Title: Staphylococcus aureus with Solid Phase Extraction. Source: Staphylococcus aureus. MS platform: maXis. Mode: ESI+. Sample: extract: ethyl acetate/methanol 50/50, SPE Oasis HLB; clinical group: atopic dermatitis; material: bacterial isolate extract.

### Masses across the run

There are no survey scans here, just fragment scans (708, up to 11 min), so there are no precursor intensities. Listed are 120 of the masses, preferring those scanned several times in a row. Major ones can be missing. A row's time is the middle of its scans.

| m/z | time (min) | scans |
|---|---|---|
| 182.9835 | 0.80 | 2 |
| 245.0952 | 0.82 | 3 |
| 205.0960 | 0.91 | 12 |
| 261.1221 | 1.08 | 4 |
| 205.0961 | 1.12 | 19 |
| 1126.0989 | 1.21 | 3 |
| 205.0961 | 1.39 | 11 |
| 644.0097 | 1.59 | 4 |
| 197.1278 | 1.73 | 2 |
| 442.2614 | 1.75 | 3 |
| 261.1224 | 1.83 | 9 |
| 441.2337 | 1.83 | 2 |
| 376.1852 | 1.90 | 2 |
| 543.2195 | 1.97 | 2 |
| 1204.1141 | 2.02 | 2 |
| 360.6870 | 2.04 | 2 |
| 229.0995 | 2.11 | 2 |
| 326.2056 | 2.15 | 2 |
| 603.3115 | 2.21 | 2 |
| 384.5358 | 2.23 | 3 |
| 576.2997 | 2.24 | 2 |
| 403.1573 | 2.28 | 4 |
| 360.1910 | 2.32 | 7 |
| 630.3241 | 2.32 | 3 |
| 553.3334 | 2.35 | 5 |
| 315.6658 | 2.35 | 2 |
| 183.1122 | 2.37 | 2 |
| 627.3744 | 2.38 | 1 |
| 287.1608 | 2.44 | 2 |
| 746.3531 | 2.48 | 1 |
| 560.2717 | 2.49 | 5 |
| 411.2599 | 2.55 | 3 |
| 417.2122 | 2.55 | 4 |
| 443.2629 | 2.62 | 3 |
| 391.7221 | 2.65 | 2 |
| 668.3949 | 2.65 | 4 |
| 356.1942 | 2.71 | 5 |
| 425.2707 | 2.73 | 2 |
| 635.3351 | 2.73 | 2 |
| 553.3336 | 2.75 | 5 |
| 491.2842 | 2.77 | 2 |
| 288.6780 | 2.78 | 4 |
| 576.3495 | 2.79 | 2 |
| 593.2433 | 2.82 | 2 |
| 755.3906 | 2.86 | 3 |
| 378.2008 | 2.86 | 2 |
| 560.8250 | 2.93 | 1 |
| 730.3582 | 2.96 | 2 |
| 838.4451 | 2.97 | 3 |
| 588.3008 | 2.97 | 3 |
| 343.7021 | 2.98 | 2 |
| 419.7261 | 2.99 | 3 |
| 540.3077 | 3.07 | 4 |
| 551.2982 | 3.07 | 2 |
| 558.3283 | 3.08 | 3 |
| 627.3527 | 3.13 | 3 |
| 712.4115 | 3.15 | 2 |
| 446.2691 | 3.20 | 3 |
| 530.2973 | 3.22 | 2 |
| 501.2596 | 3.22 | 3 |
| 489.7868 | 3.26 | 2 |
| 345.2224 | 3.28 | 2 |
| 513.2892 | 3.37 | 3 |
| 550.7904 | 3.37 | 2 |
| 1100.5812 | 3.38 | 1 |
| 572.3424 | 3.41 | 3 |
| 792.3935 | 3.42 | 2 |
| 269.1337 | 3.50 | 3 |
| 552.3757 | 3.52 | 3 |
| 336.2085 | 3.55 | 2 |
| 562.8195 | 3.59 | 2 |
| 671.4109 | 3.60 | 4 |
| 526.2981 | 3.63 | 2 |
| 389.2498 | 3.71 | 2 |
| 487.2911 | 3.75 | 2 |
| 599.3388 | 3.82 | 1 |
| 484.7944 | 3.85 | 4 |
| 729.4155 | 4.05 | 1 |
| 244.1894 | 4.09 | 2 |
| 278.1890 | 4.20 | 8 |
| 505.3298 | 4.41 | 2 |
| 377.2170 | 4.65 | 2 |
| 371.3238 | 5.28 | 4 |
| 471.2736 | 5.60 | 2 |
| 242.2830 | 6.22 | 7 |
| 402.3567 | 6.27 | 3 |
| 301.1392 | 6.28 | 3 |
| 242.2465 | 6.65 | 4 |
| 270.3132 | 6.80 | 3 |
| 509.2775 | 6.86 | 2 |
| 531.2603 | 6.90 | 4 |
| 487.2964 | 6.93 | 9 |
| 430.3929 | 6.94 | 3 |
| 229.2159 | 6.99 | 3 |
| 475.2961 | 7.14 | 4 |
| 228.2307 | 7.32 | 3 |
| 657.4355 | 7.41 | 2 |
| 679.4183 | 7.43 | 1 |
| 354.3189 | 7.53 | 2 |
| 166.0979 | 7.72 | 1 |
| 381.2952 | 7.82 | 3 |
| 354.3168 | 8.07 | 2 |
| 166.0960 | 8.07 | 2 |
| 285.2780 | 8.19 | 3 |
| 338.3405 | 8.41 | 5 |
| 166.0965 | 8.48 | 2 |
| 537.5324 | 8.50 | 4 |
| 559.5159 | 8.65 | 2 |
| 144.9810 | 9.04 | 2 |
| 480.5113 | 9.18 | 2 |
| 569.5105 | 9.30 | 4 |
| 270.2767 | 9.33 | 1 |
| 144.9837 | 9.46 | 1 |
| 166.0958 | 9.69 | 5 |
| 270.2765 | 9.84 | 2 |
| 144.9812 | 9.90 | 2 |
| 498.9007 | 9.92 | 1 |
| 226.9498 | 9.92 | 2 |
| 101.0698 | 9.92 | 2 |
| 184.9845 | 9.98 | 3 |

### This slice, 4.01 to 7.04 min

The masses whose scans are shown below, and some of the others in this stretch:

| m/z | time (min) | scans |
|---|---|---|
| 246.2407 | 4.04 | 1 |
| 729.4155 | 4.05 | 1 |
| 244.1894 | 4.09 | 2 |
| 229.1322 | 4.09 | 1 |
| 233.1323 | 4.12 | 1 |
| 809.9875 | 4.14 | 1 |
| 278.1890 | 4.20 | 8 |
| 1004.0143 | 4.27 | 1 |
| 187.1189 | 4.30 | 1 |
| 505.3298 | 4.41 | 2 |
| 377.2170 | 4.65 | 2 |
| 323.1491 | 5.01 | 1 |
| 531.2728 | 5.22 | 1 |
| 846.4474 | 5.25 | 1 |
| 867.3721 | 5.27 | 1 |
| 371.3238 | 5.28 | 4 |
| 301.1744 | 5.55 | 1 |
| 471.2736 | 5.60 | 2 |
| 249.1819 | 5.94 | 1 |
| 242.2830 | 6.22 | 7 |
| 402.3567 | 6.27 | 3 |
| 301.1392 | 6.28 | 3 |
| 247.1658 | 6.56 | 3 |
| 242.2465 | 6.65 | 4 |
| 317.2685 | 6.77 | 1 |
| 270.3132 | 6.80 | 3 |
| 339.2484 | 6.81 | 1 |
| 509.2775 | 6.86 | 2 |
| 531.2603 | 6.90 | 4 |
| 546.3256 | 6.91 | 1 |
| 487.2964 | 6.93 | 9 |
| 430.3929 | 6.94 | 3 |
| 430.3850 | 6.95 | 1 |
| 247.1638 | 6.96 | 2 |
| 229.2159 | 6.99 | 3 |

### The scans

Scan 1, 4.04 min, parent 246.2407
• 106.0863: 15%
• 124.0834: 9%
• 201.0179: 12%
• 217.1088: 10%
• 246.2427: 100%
Tentative composition C14H32NO2+.

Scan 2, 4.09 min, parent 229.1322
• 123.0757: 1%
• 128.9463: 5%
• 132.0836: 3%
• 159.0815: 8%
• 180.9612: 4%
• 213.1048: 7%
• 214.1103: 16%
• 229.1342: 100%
Tentative composition C14H17N2O+. Estimated probability 0.51.
Ranked candidates for C14H16N2O [M+H]+:
7-methoxy-1,2,3,4-tetrahydroacridin-9-amine, COc1ccc2nc3c(c(N)c2c1)CCCC3: 20%
none of these: 80%
Annotated peaks:
m/z 229.1342 C14H17N2O+ precursor
m/z 159.0815 C11H11O+ loss of C3H6N2

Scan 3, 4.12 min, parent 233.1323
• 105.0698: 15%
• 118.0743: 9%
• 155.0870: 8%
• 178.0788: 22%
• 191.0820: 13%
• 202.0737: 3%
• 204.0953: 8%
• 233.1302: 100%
Tentative composition C18H17+.

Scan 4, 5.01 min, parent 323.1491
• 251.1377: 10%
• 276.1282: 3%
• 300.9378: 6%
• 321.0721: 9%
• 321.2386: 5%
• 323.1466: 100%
Tentative composition C15H24NaO6+. This scan alone may not settle the call.

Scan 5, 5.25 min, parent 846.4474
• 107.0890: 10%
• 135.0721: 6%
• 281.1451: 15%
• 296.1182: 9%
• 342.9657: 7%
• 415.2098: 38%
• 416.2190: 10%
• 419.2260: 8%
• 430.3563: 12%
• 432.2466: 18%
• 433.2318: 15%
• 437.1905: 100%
Tentative composition C48H64NO12+. This ion alone may not settle the call. Estimated probability 0.70.
Annotated peaks:
m/z 433.2318 C28H33O4+
m/z 432.2466 C17H38NO11+
m/z 419.2260 C20H35O9+
m/z 416.2190 C27H30NO3+
m/z 415.2098 C24H31O6+

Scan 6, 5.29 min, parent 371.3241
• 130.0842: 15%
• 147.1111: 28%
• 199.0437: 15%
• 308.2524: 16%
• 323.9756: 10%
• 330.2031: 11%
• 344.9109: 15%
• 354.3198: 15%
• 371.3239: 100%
Tentative composition C21H43N2O3+. This scan alone may not settle the call.

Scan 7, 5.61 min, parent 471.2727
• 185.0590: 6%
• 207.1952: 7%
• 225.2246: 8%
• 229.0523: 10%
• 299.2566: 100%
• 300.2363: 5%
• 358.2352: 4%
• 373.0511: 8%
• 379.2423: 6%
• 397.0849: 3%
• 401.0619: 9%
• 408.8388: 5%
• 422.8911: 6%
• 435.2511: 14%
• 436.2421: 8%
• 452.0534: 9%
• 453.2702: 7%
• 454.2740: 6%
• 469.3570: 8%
Probably LPG 15:0, C21H43O9P, as [M+H]+. This scan alone may not settle the call. Estimated probability 0.72.
Annotated peaks:
m/z 435.2511 C21H40O7P+ loss of 2 H2O
m/z 299.2566 C18H35O3+
m/z 185.0590 C12H9O2+

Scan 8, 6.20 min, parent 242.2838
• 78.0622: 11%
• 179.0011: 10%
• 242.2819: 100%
Tentative composition C16H36N+. This scan alone may not settle the call.

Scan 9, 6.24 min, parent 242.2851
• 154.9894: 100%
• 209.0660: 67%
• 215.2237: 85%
Tentative composition C16H36N+.

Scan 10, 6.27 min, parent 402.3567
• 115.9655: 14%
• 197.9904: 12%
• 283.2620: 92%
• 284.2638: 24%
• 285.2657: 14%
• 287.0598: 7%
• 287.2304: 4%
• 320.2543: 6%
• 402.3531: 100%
Tentative composition C23H48NO4+. This scan alone may not settle the call. Estimated probability 0.82.
Annotated peaks:
m/z 402.3531 C23H48NO4+ precursor
m/z 283.2620 C18H35O2+

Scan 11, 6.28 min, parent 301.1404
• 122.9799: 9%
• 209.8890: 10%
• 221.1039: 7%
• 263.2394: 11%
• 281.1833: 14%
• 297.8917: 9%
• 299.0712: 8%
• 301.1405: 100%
Tentative composition C16H22NaO4+. This scan alone may not settle the call.

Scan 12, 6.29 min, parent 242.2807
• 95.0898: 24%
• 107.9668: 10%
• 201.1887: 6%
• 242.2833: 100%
The ion is C16H36N+. This scan alone may not settle the call.

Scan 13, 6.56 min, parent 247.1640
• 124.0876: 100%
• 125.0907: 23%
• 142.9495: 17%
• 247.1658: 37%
Tentative composition C12H19N6+. This scan alone may not settle the call. Estimated probability 0.84.
Annotated peaks:
m/z 247.1658 C12H19N6+ precursor
m/z 124.0876 C6H10N3+

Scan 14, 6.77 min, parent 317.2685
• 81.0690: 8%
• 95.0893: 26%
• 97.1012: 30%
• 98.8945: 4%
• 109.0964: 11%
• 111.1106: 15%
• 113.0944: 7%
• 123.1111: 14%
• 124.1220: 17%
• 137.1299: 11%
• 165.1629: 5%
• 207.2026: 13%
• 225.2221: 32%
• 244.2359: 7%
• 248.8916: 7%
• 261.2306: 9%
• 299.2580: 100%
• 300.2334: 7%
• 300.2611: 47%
C18H37O4+; most likely C18H36O4 as [M+H]+. No structure assigned. This scan alone may not settle the call. Estimated probability 0.82.
Annotated peaks:
m/z 299.2580 C18H35O3+ loss of H2O
m/z 225.2221 C15H29O+ loss of C3H8O3
m/z 165.1629 C12H21+
m/z 113.0944 C7H13O+
m/z 97.1012 C7H13+
m/z 81.0690 C6H9+

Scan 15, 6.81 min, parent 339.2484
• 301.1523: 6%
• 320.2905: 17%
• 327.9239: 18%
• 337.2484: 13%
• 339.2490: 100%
Elutes with scan 14, and the two masses fit one molecule, C18H36O4, as [M+H]+ there and [M+Na]+ here. That would make the ion C18H36NaO4+.

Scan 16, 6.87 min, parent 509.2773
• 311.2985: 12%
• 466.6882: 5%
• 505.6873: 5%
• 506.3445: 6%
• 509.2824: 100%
Tentative composition C29H43NaO4P+. This ion alone may not settle the call.

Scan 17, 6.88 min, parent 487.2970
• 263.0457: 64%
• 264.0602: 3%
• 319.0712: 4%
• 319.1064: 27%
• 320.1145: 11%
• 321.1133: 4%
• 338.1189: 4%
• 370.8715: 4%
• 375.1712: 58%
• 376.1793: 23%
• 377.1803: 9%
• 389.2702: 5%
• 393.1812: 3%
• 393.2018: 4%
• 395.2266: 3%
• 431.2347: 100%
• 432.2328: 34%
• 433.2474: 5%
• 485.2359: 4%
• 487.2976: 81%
Tentatively CC(C)(C)c1cc2c(c(C(C)(C)C)c1)OP(=O)(O)Oc1c(cc(C(C)(C)C)cc1C(C)(C)C)C2 (C29H43O4P, [M+H]+). Estimated probability 0.55.
Ranked candidates for C29H43O4P [M+H]+:
CC(C)(C)c1cc2c(c(C(C)(C)C)c1)OP(=O)(O)Oc1c(cc(C(C)(C)C)cc1C(C)(C)C)C2: 55%
COP1(=O)Oc2c(cc(C(C)(C)C)cc2C(C)(C)C)-c2cc(C(C)(C)C)cc(C(C)(C)C)c2O1: 3%
CC(C)(C)c1cc(C(C)(C)C)c2cc1Cc1cc(c(C(C)(C)C)cc1C(C)(C)C)OP(=O)(O)O2: 3%
none of these: 39%
Annotated peaks:
m/z 487.2976 C29H44O4P+ precursor
m/z 433.2474 C25H38O4P+ loss of C4H6
m/z 431.2347 C25H36O4P+ loss of C4H8
m/z 375.1712 C21H28O4P+
m/z 319.1064 C17H20O4P+

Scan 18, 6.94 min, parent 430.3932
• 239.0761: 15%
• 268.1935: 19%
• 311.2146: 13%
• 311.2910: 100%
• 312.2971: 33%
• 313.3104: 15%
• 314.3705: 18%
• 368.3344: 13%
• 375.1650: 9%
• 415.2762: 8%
Tentative composition C25H52NO4+. This scan alone may not settle the call. Estimated probability 0.71.
Annotated peaks:
m/z 313.3104 C20H41O2+
m/z 311.2910 C20H39O2+

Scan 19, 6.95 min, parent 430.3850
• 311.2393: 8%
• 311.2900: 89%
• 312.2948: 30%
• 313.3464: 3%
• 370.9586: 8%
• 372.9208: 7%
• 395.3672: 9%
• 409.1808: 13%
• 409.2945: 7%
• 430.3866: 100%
Tentative composition C25H52NO4+. This scan alone may not settle the call. Estimated probability 0.72.
Annotated peaks:
m/z 430.3866 C25H52NO4+ precursor
m/z 311.2900 C20H39O2+

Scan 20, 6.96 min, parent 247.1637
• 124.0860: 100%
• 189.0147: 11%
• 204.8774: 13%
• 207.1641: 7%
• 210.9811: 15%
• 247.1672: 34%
The ion is C12H19N6+. This scan alone may not settle the call. Estimated probability 0.91.
Annotated peaks:
m/z 247.1672 C12H19N6+ precursor
m/z 124.0860 C6H10N3+

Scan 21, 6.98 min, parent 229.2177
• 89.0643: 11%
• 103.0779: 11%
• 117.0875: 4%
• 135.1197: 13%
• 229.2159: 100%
Tentative composition C14H29O2+.

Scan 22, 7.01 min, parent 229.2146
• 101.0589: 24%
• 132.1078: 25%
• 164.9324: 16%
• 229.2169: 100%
Tentative composition C14H29O2+. This scan alone may not settle the call.

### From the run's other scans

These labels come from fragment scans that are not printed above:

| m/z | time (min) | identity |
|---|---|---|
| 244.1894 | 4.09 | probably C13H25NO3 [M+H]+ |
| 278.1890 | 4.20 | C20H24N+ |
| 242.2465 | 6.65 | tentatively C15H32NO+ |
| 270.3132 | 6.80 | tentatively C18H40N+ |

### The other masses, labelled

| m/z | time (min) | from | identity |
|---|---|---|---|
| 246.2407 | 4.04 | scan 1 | tentatively C14H32NO2+ |
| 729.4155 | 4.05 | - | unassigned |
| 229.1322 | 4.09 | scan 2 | tentatively C14H17N2O+ |
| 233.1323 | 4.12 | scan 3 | tentatively C18H17+ |
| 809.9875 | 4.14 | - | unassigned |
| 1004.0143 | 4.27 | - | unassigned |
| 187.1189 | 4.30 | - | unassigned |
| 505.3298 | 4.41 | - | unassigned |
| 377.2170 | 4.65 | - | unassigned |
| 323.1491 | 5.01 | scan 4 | tentatively C15H24NaO6+ |
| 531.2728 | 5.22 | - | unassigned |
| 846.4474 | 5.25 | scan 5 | tentatively C48H64NO12+ |
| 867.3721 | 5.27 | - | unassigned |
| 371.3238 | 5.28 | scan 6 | tentatively C21H43N2O3+ |
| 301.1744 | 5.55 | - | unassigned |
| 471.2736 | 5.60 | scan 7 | likely LPG 15:0, C21H43O9P [M+H]+ |
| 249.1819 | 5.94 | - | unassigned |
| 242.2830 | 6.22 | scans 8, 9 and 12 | tentatively C16H36N+ |
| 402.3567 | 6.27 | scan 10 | tentatively C23H48NO4+ |
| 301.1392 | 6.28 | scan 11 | tentatively C16H22NaO4+ |
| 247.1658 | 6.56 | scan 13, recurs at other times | tentatively C12H19N6+ (perhaps background, or a peak's tail) |
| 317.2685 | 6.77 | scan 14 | probably C18H36O4 [M+H]+ |
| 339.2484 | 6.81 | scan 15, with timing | probably [M+Na]+ of the molecule that gives 317.2685 (C18H36O4) |
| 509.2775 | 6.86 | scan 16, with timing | probably [M+Na]+ of the molecule that gives 487.2964 (C29H43O4P), usually a lab contaminant |
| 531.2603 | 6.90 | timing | probably [M+2Na-H]+ of the molecule that gives 487.2964 (C29H43O4P), usually a lab contaminant |
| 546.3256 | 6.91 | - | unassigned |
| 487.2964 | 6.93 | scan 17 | tentatively CC(C)(C)c1cc2c(c(C(C)(C)C)c1)OP(=O)(O)Oc1c(cc(C(C)(C)C)cc1C(C)(C)C)C2, C29H43O4P [M+H]+, usually a lab contaminant |
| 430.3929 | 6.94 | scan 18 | tentatively C25H52NO4+ |
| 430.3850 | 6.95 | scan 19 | tentatively C25H52NO4+ |
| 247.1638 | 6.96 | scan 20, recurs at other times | probably C12H19N6+ (perhaps background, or a peak's tail) |
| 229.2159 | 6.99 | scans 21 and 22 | tentatively C14H29O2+ |

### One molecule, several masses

- At 6.77 min, 2 masses probably come from one molecule, C18H36O4: 317.2685 [M+H]+ and 339.2484 [M+Na]+.
- At 6.93 min, 3 masses probably come from one molecule, tentatively CC(C)(C)c1cc2c(c(C(C)(C)C)c1)OP(=O)(O)Oc1c(cc(C(C)(C)C)cc1C(C)(C)C)C2 (C29H43O4P), usually a lab contaminant: 487.2964 [M+H]+, 509.2775 [M+Na]+ and 531.2603 [M+2Na-H]+.